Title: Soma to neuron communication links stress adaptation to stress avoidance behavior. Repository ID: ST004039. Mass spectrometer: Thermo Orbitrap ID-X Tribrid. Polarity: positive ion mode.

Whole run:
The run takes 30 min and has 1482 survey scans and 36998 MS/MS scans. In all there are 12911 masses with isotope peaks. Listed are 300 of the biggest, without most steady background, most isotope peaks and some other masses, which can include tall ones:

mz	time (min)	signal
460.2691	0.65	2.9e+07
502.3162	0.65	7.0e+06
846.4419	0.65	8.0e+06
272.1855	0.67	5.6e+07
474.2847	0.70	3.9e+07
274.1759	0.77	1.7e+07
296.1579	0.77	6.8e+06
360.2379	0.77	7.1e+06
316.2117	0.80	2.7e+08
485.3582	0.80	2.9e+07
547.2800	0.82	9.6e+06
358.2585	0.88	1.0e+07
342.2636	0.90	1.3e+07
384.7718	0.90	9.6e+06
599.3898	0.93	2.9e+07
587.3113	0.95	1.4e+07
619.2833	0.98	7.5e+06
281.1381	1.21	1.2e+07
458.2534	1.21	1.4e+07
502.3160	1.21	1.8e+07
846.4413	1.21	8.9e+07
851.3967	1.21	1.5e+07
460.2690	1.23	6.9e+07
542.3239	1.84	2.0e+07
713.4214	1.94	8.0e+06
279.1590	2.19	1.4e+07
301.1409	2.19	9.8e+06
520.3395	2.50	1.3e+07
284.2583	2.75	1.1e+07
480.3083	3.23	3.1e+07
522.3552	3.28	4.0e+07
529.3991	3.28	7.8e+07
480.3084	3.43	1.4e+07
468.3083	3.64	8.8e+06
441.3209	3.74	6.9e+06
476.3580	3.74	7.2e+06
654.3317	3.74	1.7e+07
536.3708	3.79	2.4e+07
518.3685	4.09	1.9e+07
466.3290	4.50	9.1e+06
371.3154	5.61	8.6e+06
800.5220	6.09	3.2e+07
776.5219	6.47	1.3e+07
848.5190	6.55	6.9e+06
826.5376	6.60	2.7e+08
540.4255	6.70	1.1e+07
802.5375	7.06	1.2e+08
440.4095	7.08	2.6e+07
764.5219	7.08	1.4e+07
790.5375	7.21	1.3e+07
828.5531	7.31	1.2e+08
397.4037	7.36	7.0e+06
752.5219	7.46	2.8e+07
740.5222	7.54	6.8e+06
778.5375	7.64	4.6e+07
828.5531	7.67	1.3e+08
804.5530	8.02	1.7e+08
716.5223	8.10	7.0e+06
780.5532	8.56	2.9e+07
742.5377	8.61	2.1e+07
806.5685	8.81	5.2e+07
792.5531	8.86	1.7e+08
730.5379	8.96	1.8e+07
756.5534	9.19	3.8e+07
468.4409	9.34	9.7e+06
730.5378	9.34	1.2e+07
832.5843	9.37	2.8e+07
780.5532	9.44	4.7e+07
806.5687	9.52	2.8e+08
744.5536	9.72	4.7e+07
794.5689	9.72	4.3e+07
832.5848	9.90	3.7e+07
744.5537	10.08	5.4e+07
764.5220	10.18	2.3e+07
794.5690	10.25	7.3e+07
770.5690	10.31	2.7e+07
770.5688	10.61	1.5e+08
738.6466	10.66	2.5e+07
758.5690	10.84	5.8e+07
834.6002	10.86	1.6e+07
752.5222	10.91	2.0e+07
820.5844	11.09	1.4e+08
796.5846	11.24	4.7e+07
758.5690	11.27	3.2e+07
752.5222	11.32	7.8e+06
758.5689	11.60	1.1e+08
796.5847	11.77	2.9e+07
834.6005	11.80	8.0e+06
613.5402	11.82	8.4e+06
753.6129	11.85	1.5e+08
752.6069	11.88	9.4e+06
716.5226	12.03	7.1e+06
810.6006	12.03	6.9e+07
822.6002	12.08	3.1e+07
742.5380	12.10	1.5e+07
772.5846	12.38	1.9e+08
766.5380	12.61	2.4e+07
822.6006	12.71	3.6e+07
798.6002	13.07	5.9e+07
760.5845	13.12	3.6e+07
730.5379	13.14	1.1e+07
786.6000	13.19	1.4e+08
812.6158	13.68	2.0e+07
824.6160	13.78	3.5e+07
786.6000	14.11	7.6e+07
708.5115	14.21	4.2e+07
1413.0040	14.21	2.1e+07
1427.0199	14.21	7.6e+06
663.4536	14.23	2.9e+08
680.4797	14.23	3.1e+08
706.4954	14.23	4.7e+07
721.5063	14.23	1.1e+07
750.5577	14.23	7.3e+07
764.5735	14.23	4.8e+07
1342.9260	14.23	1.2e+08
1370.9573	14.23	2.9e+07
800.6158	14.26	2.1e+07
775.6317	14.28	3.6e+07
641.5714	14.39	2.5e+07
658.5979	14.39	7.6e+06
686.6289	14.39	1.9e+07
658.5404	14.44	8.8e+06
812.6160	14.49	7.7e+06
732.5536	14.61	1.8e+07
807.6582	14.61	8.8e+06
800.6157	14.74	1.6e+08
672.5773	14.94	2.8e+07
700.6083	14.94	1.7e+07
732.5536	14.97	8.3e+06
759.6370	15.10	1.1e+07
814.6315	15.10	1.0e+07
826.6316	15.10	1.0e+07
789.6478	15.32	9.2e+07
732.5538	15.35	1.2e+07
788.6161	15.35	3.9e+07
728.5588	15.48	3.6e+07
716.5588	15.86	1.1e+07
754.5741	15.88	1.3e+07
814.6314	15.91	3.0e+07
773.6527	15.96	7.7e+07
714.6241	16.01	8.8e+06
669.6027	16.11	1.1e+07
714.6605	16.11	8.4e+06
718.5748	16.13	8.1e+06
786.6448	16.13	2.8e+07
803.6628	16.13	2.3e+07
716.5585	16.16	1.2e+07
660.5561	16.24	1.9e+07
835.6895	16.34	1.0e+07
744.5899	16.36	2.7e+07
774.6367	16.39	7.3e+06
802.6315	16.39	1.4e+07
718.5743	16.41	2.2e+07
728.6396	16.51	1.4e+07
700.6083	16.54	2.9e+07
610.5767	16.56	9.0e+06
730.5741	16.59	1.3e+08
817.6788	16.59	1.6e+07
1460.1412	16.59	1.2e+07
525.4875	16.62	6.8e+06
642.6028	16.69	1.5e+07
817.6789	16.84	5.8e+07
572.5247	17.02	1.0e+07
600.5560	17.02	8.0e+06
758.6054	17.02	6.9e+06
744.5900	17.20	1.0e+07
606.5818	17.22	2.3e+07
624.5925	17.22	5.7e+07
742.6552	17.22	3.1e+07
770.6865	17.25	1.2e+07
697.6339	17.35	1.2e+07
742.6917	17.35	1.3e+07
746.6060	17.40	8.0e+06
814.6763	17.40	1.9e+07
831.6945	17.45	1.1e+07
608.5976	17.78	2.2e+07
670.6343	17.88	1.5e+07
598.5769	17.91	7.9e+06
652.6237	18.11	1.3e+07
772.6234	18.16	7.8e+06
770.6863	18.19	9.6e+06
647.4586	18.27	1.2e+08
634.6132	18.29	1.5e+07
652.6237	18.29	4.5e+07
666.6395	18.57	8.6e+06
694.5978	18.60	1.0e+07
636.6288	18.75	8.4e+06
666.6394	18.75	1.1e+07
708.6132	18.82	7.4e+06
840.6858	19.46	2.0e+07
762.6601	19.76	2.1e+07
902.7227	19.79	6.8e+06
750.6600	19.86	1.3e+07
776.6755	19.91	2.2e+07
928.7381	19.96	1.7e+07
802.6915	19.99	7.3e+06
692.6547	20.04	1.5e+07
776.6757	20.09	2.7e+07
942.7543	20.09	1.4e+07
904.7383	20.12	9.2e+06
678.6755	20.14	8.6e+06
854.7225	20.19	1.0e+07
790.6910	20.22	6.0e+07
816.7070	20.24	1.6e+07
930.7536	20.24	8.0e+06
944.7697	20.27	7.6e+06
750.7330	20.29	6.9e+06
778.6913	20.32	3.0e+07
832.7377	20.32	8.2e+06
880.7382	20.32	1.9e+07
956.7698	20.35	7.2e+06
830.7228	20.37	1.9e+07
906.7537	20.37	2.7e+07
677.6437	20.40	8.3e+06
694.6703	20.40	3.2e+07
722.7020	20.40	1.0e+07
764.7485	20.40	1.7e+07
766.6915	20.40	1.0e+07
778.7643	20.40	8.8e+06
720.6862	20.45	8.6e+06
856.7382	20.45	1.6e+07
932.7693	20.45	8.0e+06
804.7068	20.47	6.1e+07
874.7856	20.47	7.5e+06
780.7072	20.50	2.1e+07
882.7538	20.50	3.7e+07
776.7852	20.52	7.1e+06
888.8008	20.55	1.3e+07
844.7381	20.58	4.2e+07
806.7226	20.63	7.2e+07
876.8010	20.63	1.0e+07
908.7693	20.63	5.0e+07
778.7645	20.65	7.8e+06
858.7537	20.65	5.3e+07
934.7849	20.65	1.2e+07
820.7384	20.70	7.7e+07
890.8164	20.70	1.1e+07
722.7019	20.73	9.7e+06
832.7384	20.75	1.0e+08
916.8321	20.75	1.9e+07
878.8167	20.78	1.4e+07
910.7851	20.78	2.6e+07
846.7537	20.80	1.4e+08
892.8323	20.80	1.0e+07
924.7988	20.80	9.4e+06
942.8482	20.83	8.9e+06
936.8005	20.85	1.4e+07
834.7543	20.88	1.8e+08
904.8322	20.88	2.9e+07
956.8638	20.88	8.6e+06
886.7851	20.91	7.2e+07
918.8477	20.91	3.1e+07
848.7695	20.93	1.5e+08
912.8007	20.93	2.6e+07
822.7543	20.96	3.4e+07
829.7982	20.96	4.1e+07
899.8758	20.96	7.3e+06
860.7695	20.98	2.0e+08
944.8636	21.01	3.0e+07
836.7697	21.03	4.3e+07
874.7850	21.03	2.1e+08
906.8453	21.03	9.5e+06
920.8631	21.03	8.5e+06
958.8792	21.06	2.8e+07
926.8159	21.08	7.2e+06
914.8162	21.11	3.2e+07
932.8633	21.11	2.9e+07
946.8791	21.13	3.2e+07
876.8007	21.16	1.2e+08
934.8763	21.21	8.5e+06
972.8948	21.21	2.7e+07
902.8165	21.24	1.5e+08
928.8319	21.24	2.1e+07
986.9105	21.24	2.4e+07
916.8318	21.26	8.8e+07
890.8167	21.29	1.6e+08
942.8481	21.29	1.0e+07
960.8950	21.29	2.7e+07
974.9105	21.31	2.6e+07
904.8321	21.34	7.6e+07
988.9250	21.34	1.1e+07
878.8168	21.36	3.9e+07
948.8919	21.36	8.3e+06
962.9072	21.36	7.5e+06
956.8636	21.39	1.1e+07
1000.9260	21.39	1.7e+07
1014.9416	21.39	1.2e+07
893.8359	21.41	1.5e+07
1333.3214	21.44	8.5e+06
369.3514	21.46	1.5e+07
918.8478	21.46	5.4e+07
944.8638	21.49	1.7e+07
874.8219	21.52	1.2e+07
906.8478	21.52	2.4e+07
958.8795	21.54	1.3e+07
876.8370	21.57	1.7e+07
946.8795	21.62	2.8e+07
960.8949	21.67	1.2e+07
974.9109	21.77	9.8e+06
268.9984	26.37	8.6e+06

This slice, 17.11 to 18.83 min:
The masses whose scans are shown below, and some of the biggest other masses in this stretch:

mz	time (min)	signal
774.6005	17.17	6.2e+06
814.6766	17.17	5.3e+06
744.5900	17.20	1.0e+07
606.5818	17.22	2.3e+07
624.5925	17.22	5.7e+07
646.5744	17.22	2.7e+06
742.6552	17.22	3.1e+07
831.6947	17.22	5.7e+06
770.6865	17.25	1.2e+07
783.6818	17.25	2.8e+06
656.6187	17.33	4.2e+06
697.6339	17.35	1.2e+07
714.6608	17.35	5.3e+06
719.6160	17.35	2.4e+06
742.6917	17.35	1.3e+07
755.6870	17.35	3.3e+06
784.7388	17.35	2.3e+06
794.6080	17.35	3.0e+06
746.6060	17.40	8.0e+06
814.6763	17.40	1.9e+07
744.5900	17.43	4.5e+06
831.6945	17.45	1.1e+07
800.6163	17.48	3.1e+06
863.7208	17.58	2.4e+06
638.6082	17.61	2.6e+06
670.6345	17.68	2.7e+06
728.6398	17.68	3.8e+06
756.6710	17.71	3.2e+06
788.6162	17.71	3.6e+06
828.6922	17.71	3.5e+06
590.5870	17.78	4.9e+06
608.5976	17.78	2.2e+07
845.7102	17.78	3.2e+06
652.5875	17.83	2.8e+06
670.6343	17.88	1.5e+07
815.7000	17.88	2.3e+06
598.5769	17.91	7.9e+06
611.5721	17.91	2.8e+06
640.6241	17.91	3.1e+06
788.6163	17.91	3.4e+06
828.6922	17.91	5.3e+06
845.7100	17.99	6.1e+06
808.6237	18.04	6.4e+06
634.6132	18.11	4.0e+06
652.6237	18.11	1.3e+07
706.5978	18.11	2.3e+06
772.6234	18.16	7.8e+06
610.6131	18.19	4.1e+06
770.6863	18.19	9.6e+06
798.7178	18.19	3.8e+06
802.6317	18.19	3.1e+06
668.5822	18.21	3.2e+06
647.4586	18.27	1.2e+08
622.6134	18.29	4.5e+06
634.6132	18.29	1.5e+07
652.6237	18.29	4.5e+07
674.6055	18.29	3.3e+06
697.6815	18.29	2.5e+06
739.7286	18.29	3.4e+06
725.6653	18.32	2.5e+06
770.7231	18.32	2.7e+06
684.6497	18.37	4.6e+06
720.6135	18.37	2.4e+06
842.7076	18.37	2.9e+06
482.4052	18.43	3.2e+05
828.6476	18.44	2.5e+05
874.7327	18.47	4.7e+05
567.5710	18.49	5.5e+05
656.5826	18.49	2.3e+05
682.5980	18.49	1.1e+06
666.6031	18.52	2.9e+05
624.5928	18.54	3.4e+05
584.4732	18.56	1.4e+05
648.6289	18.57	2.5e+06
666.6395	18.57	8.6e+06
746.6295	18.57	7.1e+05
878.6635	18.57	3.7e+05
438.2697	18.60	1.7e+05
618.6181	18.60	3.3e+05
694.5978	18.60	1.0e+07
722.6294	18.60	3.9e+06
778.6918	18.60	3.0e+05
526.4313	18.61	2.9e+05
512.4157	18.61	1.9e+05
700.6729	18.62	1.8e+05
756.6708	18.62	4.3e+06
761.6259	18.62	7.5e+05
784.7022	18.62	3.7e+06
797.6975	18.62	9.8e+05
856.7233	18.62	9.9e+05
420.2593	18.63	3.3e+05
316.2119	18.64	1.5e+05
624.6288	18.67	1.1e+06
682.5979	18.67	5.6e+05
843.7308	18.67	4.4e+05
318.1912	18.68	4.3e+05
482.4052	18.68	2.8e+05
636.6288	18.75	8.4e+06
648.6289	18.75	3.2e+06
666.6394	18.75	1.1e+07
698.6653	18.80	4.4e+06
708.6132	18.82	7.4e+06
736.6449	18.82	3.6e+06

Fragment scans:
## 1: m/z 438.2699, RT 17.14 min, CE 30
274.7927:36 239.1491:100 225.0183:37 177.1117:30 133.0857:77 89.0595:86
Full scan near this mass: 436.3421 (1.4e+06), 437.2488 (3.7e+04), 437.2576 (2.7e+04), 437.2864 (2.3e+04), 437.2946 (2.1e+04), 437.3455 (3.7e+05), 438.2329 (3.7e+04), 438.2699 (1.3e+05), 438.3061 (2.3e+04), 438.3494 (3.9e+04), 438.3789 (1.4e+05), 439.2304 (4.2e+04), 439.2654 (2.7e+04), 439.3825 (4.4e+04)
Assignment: Best ion formula, uncertain: C20H40NO9+. The call may need more than this one scan. The spectrum may be mixed.
Peak formulas, by exact mass: 89.0595: C4H9O2+; 133.0857: C6H13O3+; 177.1117: C8H17O4+; 239.1491: C10H23O6+

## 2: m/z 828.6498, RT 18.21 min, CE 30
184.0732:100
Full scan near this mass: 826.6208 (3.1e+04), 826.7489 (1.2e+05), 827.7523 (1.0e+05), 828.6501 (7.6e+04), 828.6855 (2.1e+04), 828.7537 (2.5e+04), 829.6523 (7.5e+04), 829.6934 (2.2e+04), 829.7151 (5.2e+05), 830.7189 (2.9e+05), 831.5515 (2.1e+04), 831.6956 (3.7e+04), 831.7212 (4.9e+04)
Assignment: Best ion formula, uncertain: C47H91NO8P+.
Peak formulas, by exact mass: 184.0732: C5H15NO4P+

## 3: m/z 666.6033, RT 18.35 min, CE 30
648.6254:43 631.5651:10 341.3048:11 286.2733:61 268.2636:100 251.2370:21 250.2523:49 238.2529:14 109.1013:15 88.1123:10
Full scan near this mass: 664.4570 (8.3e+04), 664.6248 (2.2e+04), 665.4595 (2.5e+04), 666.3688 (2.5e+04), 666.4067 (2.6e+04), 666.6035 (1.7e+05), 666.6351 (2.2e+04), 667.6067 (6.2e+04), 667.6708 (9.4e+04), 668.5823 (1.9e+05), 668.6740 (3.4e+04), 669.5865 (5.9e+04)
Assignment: The ion is C41H80NO5+.
Peak formulas, by exact mass: 109.1013: C8H13+; 238.2529: C16H32N+; 250.2523: C17H32N+; 251.2370: C17H31O+; 268.2636: C17H34NO+; 286.2733: C17H36NO2+; 341.3048: C21H41O3+; 631.5651: C41H75O4+ (loss of H2O + NH3)

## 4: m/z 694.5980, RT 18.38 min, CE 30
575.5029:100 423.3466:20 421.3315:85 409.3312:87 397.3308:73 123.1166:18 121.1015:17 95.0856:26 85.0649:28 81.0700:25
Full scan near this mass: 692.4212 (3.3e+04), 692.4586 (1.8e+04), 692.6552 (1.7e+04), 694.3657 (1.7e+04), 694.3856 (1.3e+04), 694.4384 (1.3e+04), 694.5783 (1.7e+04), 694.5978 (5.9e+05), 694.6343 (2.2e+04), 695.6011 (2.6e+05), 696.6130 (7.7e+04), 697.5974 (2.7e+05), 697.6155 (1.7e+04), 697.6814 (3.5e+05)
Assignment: Best ion formula, uncertain: C42H80NO6+.
Peak formulas, by exact mass: 81.0700: C6H9+; 85.0649: C5H9O+; 95.0856: C7H11+; 121.1015: C9H13+; 123.1166: C9H15+; 397.3308: C24H45O4+; 409.3312: C25H45O4+; 421.3315: C26H45O4+; 423.3466: C26H47O4+; 575.5029: C37H67O4+

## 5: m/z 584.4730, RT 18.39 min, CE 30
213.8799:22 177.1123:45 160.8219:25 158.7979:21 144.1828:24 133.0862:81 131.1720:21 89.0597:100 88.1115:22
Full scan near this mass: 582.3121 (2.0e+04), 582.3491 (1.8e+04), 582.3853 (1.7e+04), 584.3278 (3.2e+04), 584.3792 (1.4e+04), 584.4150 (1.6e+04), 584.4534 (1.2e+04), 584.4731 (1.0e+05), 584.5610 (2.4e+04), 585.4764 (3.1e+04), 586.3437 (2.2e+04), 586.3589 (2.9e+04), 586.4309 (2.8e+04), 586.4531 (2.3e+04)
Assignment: The ion is C30H66NO9+. Likely class: Organooxygen compounds.
Peak formulas, by exact mass: 89.0597: C4H9O2+; 133.0862: C6H13O3+; 177.1123: C8H17O4+

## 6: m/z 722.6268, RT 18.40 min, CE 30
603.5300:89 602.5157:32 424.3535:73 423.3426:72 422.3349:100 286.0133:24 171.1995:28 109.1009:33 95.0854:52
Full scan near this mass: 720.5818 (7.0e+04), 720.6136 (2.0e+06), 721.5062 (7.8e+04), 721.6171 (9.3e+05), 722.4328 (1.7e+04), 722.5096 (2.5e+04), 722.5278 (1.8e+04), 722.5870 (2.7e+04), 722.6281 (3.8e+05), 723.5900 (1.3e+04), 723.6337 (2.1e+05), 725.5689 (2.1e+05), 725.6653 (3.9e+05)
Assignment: Small ions: 109.1009 C8H13+, 95.0854 C7H11+.

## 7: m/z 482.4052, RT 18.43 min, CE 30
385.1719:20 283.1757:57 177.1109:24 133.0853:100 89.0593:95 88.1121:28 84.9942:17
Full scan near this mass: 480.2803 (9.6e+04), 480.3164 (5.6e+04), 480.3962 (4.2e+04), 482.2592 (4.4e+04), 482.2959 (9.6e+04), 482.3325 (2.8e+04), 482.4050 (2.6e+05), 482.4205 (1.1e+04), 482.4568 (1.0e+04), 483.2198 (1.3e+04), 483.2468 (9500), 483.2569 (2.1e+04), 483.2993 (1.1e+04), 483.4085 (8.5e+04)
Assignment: The ion is C25H56NO7+. Likely class: Organooxygen compounds.

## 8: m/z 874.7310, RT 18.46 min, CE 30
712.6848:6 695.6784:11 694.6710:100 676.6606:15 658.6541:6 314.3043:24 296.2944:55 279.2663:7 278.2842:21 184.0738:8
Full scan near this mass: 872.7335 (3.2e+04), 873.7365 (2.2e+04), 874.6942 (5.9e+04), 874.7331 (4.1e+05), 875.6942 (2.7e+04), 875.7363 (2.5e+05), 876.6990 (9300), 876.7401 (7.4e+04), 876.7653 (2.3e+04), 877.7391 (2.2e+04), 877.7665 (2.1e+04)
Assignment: Likely formula C50H99NO10 ([M+H]+, ion C50H100NO10+).
Peak formulas, by exact mass: 278.2842: C19H36N+; 296.2944: C19H38NO+; 314.3043: C19H40NO2+; 676.6606: C44H86NO3+; 694.6710: C44H88NO4+

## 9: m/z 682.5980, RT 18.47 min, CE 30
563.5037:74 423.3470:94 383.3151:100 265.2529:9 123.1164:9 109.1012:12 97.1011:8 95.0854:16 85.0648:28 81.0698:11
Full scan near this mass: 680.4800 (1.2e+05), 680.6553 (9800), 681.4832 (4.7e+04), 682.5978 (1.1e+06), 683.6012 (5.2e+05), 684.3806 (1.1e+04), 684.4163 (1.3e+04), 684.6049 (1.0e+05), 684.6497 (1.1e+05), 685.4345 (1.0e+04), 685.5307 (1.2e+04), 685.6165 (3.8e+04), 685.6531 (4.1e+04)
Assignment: Likely formula C41H76O6 ([M+NH4]+, ion C41H80NO6+).
Peak formulas, by exact mass: 81.0698: C6H9+; 85.0648: C5H9O+; 95.0854: C7H11+; 97.1011: C7H13+; 109.1012: C8H13+; 123.1164: C9H15+; 265.2529: C18H33O+; 383.3151: C23H43O4+; 423.3470: C26H47O4+; 563.5037: C36H67O4+

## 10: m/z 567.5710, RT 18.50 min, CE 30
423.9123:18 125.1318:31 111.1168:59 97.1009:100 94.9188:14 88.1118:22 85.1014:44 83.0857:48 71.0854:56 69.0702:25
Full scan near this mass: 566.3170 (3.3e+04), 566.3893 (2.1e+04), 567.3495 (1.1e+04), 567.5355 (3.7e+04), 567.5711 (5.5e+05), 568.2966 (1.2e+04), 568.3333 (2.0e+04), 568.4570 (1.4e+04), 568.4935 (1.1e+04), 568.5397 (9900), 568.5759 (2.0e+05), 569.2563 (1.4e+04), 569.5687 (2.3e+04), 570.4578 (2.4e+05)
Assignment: Formula only (level 4): C37H74O3, [M+H]+.
Peak formulas, by exact mass: 69.0702: C5H9+; 71.0854: C5H11+; 83.0857: C6H11+; 85.1014: C6H13+; 97.1009: C7H13+; 111.1168: C8H15+; 125.1318: C9H17+

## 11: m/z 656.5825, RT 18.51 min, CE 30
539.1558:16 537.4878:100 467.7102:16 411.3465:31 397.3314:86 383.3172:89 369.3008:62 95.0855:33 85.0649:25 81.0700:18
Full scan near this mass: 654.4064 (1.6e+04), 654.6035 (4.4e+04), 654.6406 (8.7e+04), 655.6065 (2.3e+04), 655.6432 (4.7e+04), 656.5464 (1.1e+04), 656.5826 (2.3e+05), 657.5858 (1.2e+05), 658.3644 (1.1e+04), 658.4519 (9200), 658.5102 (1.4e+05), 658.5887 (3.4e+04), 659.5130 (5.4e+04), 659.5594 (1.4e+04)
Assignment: Best ion formula, uncertain: C39H78NO6+.
Peak formulas, by exact mass: 81.0700: C6H9+; 85.0649: C5H9O+; 95.0855: C7H11+; 397.3314: C24H45O4+; 411.3465: C25H47O4+; 537.4878: C34H65O4+

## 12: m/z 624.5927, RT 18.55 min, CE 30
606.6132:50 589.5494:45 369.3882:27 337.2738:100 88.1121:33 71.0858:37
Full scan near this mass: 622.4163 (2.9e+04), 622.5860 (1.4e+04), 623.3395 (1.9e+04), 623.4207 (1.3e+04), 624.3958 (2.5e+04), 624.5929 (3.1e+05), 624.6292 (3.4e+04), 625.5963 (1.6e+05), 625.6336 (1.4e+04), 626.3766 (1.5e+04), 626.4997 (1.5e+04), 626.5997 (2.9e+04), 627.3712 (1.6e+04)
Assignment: The ion is C39H78NO4+.
Peak formulas, by exact mass: 71.0858: C5H11+; 337.2738: C21H37O3+

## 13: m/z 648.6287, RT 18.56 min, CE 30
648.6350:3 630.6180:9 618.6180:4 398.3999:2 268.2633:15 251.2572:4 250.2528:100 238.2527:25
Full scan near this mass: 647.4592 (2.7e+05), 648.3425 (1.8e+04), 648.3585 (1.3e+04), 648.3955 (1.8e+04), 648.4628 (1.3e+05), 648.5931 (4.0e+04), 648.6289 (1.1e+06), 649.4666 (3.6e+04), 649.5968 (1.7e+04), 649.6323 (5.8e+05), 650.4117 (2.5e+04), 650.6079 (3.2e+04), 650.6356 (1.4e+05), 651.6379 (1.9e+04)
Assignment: The ion is C42H82NO3+.
Peak formulas, by exact mass: 238.2527: C16H32N+; 250.2528: C17H32N+; 268.2633: C17H34NO+; 630.6180: C42H80NO2+ (loss of H2O); 648.6350: C42H82NO3+ precursor

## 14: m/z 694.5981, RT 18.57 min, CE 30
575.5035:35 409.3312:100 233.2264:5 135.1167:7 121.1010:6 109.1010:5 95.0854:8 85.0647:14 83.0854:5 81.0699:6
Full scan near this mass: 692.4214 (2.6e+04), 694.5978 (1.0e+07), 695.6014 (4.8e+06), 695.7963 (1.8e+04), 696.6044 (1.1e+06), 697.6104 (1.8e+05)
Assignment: Likely formula C42H76O6 ([M+NH4]+, ion C42H80NO6+).
Peak formulas, by exact mass: 81.0699: C6H9+; 83.0854: C6H11+; 85.0647: C5H9O+; 95.0854: C7H11+; 109.1010: C8H13+; 121.1010: C9H13+; 135.1167: C10H15+; 233.2264: C17H29+; 409.3312: C25H45O4+; 575.5035: C37H67O4+

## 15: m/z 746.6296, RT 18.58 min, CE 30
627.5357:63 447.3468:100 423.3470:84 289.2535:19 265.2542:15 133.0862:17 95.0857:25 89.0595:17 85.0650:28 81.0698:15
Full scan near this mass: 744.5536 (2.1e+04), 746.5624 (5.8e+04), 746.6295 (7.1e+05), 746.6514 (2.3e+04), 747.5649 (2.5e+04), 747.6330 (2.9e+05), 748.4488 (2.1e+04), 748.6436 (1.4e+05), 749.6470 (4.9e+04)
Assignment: The ion is C46H84NO6+.
Peak formulas, by exact mass: 81.0698: C6H9+; 85.0650: C5H9O+; 95.0857: C7H11+; 423.3470: C26H47O4+; 447.3468: C28H47O4+; 627.5357: C44H69NO+•

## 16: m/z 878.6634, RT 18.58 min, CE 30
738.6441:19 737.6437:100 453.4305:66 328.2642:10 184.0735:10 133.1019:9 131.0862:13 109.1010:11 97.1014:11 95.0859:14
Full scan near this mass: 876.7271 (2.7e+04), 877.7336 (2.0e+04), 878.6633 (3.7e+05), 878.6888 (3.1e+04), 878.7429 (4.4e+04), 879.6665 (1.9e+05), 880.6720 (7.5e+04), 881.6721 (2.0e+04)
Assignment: The ion is C51H93NO8P+.
Peak formulas, by exact mass: 95.0859: C7H11+; 97.1014: C7H13+; 109.1010: C8H13+; 131.0862: C10H11+; 184.0735: C5H15NO4P+; 453.4305: C29H57O3+; 737.6437: C49H85O4+

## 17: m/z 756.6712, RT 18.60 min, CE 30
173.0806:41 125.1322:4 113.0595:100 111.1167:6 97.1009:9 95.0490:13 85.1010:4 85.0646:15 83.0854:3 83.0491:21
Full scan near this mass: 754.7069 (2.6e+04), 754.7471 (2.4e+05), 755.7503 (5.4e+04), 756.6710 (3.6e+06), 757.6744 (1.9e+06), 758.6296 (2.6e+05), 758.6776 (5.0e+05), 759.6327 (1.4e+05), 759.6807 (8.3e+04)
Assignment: Best ion formula, uncertain: C45H90NO7+.
Peak formulas, by exact mass: 83.0491: C5H7O+; 85.0646: C5H9O+; 95.0490: C6H7O+; 97.1009: C7H13+; 111.1167: C8H15+; 113.0595: C6H9O2+; 173.0806: C8H13O4+

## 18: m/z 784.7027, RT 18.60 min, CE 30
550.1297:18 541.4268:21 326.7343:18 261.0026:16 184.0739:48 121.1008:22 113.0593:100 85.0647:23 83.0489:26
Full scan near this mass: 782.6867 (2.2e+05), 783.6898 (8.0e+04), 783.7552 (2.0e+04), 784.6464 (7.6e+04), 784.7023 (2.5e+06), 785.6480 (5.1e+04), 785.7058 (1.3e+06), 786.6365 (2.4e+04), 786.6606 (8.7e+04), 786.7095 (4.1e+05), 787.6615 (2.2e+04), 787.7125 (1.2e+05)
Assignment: Small ions: 121.1008 C9H13+, 113.0593 C6H9O2+, 85.0647 C5H9O+, 83.0489 C5H7O+.

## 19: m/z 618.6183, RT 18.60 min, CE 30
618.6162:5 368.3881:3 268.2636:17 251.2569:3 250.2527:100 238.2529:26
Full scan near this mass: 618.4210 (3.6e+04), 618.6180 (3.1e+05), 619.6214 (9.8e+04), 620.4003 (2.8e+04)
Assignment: The ion is C41H80NO2+. Likely class: Sphingolipids.
Peak formulas, by exact mass: 238.2529: C16H32N+; 250.2527: C17H32N+; 268.2636: C17H34NO+; 618.6162: C41H80NO2+ precursor

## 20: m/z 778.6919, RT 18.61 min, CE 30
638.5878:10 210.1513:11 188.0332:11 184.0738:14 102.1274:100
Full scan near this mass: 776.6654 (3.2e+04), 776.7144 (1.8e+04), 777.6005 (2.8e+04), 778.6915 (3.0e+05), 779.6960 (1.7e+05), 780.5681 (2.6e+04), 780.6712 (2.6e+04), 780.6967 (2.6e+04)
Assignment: The ion is C48H92NO6+.
Peak formulas, by exact mass: 102.1274: C6H16N+

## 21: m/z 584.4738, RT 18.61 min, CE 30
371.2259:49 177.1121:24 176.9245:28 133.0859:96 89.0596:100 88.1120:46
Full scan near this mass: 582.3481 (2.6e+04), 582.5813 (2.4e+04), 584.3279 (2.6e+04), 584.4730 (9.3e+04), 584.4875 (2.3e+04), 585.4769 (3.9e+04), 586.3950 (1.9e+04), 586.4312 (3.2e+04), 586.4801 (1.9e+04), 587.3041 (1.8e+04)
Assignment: The ion is C30H66NO9+.
Peak formulas, by exact mass: 89.0596: C4H9O2+; 133.0859: C6H13O3+; 177.1121: C8H17O4+; 371.2259: C16H35O9+

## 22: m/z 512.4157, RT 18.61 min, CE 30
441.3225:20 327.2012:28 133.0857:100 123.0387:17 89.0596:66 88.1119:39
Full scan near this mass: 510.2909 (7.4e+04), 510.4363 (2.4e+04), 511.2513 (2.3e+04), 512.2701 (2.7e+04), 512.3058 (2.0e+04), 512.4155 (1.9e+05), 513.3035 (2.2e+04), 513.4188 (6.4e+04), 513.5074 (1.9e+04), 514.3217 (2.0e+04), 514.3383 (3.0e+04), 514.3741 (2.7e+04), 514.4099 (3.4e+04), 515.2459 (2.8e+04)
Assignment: The ion is C26H58NO8+.
Peak formulas, by exact mass: 89.0596: C4H9O2+; 133.0857: C6H13O3+; 327.2012: C14H31O8+

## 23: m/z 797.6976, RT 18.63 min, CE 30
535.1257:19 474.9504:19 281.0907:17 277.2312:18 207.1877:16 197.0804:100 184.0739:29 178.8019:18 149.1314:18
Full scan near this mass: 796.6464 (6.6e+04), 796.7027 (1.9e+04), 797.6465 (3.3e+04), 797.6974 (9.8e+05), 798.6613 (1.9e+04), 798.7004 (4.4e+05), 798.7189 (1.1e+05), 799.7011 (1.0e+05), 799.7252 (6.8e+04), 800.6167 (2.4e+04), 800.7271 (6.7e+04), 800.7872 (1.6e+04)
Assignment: Best ion formula, uncertain: C47H93N2O7+. Another ion of the same compound would help confirm this.

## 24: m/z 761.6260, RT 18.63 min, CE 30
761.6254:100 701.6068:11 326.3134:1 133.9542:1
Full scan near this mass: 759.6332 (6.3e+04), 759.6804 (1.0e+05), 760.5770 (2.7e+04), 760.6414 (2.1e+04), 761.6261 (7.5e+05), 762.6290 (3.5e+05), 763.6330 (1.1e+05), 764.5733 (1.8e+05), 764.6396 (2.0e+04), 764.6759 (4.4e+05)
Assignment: Best ion formula, uncertain: C45H86NaO7+. Another ion of the same compound would help confirm this.
Peak formulas, by exact mass: 701.6068: C45H81O5+; 761.6254: C45H86NaO7+ precursor

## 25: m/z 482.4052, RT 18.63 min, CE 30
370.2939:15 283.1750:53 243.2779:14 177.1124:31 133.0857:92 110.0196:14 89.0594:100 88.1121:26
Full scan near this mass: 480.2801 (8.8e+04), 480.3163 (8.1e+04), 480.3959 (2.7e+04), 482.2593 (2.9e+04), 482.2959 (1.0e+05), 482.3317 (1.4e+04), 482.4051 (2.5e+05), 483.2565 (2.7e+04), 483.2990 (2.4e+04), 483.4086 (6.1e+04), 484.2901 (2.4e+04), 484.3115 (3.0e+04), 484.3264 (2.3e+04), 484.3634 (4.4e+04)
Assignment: The ion is C25H56NO7+.
Peak formulas, by exact mass: 283.1750: C12H27O7+

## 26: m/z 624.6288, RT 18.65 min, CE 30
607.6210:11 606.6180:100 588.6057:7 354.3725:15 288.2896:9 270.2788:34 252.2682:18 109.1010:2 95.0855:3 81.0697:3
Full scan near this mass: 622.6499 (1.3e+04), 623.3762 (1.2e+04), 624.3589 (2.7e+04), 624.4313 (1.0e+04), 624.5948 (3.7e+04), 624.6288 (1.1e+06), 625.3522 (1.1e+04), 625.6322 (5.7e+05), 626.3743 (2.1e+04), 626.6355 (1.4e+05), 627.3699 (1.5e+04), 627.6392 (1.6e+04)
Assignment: Likely formula C40H81NO3 ([M+H]+, ion C40H82NO3+).
Peak formulas, by exact mass: 252.2682: C17H34N+; 270.2788: C17H36NO+; 288.2896: C17H38NO2+; 354.3725: C23H48NO+; 588.6057: C40H78NO+ (loss of 2 H2O); 606.6180: C40H80NO2+ (loss of H2O)

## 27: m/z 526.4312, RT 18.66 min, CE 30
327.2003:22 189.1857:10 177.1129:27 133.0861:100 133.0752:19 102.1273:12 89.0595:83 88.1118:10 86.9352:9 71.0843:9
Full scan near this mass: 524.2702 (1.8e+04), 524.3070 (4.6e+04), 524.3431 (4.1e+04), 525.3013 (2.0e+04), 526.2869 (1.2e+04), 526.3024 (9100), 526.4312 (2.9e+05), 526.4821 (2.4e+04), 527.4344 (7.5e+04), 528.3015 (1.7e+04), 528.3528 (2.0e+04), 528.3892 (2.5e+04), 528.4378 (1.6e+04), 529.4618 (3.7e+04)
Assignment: Likely formula C27H56O8 ([M+NH4]+, ion C27H60NO8+). Likely class: Organooxygen compounds.
Peak formulas, by exact mass: 327.2003: C14H31O8+
Ranked candidates for C27H56O8 [M+NH4]+: 0.19 CCCCCCCCCCCCCOCCOCCOCCOCCOCCOCCOCCO; 0.10 CCCCCCCCCCCC(C)OCCOCCOCCOCCOCCOCCOCCO (in silico); 0.71 something else

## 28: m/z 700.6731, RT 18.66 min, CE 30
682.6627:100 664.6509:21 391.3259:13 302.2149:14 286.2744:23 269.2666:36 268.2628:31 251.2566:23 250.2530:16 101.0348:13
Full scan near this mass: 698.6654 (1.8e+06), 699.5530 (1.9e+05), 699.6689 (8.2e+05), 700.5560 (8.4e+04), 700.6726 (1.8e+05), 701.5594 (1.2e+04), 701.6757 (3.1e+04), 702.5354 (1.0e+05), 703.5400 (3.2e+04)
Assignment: Neutral losses: H2O to 682.6627, 2 H2O to 664.6509. Small ions: 101.0348 C3H5N2O2+.

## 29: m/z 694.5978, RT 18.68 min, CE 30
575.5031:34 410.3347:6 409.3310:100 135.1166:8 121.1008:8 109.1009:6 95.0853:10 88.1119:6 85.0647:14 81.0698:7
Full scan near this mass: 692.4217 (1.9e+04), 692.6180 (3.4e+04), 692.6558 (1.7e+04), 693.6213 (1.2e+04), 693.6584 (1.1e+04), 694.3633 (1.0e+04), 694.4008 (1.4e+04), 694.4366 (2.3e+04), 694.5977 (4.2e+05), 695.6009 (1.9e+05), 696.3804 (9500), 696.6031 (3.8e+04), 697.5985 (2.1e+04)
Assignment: The ion is C42H80NO6+. Likely class: Glycerolipids.
Peak formulas, by exact mass: 81.0698: C6H9+; 85.0647: C5H9O+; 95.0853: C7H11+; 109.1009: C8H13+; 121.1008: C9H13+; 135.1166: C10H15+; 409.3310: C25H45O4+; 575.5031: C37H67O4+

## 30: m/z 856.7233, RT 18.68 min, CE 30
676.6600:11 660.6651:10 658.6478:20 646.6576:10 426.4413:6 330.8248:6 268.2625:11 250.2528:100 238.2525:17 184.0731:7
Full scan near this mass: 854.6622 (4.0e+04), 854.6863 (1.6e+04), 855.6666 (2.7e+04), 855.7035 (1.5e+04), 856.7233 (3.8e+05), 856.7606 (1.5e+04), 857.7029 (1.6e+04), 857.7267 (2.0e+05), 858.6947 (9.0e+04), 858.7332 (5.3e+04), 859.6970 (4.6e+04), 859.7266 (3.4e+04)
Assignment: [M+H]+ of HexCer 44:1;O3, C50H97NO9.
Peak formulas, by exact mass: 238.2525: C16H32N+; 250.2528: C17H32N+; 268.2625: C17H34NO+; 658.6478: C44H84NO2+; 660.6651: C44H86NO2+; 676.6600: C44H86NO3+

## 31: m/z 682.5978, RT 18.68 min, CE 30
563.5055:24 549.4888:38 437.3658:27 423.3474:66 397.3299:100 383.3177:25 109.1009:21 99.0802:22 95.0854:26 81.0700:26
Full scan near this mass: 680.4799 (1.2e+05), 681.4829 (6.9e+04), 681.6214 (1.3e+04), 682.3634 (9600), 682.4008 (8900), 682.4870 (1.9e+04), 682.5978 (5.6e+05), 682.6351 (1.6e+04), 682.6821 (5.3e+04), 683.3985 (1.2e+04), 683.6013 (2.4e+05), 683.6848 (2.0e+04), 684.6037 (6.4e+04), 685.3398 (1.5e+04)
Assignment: The ion is C41H80NO6+. Likely class: Glycerolipids.
Peak formulas, by exact mass: 81.0700: C6H9+; 95.0854: C7H11+; 99.0802: C6H11O+; 109.1009: C8H13+; 397.3299: C24H45O4+; 549.4888: C38H63NO+•; 563.5055: C39H65NO+•

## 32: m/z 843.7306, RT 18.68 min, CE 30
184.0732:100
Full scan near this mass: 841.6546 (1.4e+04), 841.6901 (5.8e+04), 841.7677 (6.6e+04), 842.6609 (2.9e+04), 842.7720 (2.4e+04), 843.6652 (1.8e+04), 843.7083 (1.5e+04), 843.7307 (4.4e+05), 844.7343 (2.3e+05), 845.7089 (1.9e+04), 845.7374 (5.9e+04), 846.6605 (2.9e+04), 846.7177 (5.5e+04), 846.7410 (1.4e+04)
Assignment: [M+H]+ of SM 44:1;O2, C49H99N2O6P.
Peak formulas, by exact mass: 184.0732: C5H15NO4P+

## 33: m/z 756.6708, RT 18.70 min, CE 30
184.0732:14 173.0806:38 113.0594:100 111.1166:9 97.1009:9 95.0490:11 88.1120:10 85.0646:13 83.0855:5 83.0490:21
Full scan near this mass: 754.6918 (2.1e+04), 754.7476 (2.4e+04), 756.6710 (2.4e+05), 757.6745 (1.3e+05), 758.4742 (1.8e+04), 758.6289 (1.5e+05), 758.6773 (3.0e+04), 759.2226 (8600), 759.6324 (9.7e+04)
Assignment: Best ion formula, uncertain: C45H90NO7+.
Peak formulas, by exact mass: 83.0490: C5H7O+; 83.0855: C6H11+; 85.0646: C5H9O+; 95.0490: C6H7O+; 97.1009: C7H13+; 111.1166: C8H15+; 113.0594: C6H9O2+; 173.0806: C8H13O4+

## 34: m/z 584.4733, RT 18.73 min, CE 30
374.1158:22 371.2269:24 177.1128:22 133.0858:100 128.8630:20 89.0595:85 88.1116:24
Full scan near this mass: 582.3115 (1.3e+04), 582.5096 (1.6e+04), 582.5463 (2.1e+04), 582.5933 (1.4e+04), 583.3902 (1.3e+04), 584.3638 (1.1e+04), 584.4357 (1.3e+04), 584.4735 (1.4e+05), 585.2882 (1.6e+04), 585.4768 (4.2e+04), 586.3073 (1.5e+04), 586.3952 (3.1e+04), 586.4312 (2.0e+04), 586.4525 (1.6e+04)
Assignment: The ion is C30H66NO9+.
Peak formulas, by exact mass: 89.0595: C4H9O2+; 133.0858: C6H13O3+; 371.2269: C16H35O9+

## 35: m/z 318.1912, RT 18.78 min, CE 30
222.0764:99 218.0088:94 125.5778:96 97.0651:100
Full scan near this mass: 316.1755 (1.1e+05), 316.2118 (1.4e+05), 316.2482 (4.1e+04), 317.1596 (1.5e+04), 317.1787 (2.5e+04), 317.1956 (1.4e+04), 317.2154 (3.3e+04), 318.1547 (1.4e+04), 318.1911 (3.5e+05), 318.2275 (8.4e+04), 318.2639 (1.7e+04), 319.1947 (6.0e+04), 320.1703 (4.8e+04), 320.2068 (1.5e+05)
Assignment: Best ion formula, uncertain: C15H28NO6+. This scan alone may not settle the call. Some main peaks are unassigned, so the spectrum may be mixed.

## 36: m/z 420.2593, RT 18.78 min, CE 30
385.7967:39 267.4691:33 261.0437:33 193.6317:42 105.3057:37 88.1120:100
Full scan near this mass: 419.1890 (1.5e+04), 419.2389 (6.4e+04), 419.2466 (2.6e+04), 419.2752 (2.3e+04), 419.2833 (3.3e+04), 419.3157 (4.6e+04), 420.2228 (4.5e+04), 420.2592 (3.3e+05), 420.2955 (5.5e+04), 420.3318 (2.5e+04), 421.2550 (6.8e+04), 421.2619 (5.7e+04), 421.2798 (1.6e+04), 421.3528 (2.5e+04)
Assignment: Best ion formula, uncertain: C20H38NO8+. Another ion of the same compound would help confirm this. Some main peaks are unassigned, so the spectrum may be mixed.

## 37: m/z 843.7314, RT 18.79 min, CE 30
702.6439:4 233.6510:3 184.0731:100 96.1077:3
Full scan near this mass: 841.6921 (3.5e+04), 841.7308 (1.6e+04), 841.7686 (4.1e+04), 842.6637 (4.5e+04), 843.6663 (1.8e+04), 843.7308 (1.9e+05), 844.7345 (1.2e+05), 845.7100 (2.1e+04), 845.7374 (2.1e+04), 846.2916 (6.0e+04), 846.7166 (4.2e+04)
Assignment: Likely the lipid SM 44:1;O2 (C49H99N2O6P, [M+H]+).
Peak formulas, by exact mass: 184.0731: C5H15NO4P+

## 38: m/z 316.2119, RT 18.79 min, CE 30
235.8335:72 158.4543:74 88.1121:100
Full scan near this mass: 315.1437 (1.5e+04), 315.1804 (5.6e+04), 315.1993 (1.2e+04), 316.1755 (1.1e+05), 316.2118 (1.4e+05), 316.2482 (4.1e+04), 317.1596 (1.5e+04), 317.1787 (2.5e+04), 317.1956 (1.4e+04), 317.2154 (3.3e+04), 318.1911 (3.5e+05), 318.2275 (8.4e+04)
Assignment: Best ion formula, uncertain: C16H30NO5+. This scan alone may not settle the call. Some main peaks are unassigned, so the spectrum may be mixed. The spectrum may be mixed.

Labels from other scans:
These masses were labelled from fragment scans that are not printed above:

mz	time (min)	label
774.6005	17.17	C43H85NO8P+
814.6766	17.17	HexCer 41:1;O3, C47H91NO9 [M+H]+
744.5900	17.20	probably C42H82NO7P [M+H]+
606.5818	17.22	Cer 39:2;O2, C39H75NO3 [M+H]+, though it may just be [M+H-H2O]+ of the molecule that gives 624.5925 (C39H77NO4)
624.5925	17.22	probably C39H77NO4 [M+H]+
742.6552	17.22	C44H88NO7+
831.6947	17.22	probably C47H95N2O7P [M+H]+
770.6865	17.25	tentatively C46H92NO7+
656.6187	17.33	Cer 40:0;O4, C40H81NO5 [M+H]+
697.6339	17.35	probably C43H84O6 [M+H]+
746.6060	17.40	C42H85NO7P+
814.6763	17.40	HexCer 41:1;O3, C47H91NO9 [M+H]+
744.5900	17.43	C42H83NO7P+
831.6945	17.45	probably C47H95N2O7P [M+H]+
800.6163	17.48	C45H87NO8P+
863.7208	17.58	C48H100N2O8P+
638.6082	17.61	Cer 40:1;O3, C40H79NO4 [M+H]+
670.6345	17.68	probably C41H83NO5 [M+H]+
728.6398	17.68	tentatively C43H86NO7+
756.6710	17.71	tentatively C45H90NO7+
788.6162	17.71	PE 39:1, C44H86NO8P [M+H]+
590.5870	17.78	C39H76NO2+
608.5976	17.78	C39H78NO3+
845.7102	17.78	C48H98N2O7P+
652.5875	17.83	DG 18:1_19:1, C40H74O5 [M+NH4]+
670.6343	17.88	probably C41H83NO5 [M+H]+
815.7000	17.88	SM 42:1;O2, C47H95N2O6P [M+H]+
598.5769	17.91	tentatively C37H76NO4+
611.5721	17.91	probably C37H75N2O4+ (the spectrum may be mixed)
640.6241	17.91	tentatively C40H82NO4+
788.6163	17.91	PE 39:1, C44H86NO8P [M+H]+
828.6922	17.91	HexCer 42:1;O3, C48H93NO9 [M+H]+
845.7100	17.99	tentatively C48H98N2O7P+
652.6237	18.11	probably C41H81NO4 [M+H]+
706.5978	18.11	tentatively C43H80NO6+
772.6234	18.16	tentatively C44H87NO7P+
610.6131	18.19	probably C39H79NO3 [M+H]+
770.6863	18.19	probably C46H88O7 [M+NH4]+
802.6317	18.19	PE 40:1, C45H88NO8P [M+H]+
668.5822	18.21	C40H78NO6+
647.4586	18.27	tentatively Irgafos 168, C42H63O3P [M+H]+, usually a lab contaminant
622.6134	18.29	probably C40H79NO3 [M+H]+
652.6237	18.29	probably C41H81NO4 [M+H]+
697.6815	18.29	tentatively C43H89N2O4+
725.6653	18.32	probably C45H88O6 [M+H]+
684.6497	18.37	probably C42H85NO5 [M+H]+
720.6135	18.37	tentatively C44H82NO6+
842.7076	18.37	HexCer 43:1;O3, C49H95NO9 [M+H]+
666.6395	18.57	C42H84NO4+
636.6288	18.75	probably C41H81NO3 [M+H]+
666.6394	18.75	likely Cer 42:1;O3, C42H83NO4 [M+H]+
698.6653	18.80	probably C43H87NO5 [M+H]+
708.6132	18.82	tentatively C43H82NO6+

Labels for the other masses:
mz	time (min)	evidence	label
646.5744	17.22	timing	probably [M+Na]+ of the molecule that gives 624.5925 (C39H77NO4)
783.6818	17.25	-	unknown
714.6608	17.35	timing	probably [M+NH4]+ of the molecule that gives 697.6339 (C43H84O6)
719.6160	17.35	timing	probably [M+Na]+ of the molecule that gives 697.6339 (C43H84O6)
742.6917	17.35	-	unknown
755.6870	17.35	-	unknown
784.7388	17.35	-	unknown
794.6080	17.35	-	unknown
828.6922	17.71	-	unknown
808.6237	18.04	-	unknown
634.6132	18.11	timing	probably [M+H-H2O]+ of the molecule that gives 652.6237 (C41H81NO4)
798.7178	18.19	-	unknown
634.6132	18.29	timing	probably [M+H-H2O]+ of the molecule that gives 652.6237 (C41H81NO4)
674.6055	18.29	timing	probably [M+Na]+ of the molecule that gives 652.6237 (C41H81NO4)
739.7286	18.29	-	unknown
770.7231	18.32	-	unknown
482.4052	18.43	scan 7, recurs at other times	C25H56NO7+ (perhaps background, or a peak's tail)
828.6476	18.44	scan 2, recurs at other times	tentatively C47H91NO8P+ (perhaps background, or a peak's tail)
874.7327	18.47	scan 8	probably C50H99NO10 [M+H]+
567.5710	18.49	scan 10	probably C37H74O3 [M+H]+
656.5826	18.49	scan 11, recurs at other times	tentatively C39H78NO6+ (perhaps background, or a peak's tail)
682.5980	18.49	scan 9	probably C41H76O6 [M+NH4]+
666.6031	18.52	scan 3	C41H80NO5+
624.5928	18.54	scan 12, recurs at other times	C39H78NO4+ (perhaps background, or a peak's tail)
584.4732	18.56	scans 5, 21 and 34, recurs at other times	C30H66NO9+ (perhaps background, or a peak's tail)
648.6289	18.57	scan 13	C42H82NO3+
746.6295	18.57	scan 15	C46H84NO6+
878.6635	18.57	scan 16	C51H93NO8P+
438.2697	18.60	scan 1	tentatively C20H40NO9+ (the spectrum may be mixed)
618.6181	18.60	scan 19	C41H80NO2+
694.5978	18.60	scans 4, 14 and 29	probably C42H76O6 [M+NH4]+
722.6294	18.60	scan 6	unknown
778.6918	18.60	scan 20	C48H92NO6+
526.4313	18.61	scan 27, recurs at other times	probably C27H56O8 [M+NH4]+ (perhaps background, or a peak's tail)
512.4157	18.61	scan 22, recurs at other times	C26H58NO8+ (perhaps background, or a peak's tail)
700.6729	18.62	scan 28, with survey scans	probably an isotope peak of 698.6654
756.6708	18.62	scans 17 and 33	tentatively C45H90NO7+
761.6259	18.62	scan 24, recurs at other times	tentatively C45H86NaO7+ (perhaps background, or a peak's tail)
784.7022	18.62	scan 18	unknown
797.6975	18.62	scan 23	tentatively C47H93N2O7+
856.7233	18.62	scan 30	HexCer 44:1;O3, C50H97NO9 [M+H]+
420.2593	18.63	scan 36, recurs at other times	tentatively C20H38NO8+ (the spectrum may be mixed) (perhaps background, or a peak's tail)
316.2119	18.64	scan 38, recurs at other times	tentatively C16H30NO5+ (the spectrum may be mixed) (perhaps background, or a peak's tail)
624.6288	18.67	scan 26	probably C40H81NO3 [M+H]+
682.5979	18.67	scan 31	C41H80NO6+
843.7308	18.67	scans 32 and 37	SM 44:1;O2, C49H99N2O6P [M+H]+
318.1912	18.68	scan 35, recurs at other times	tentatively C15H28NO6+ (the spectrum may be mixed) (perhaps background, or a peak's tail)
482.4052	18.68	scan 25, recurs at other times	C25H56NO7+ (perhaps background, or a peak's tail)
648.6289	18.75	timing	probably [M+H-H2O]+ of the molecule that gives 666.6394 (likely Cer 42:1;O3)
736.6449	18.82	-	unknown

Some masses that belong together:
- At 17.22 min, 2 masses probably come from one molecule, C39H77NO4: 624.5925 [M+H]+ and 646.5744 [M+Na]+.
- At 17.35 min, 3 masses probably come from one molecule, C43H84O6: 697.6339 [M+H]+, 719.6160 [M+Na]+ and 714.6608 [M+NH4]+.
- At 18.11 min, 2 masses probably come from one molecule, C41H81NO4: 652.6237 [M+H]+ and 634.6132 [M+H-H2O]+.
- At 18.29 min, 3 masses probably come from one molecule, C41H81NO4: 652.6237 [M+H]+, 674.6055 [M+Na]+ and 634.6132 [M+H-H2O]+.
- At 18.75 min, 2 masses probably come from one molecule, likely Cer 42:1;O3 (C42H83NO4): 666.6394 [M+H]+ and 648.6289 [M+H-H2O]+.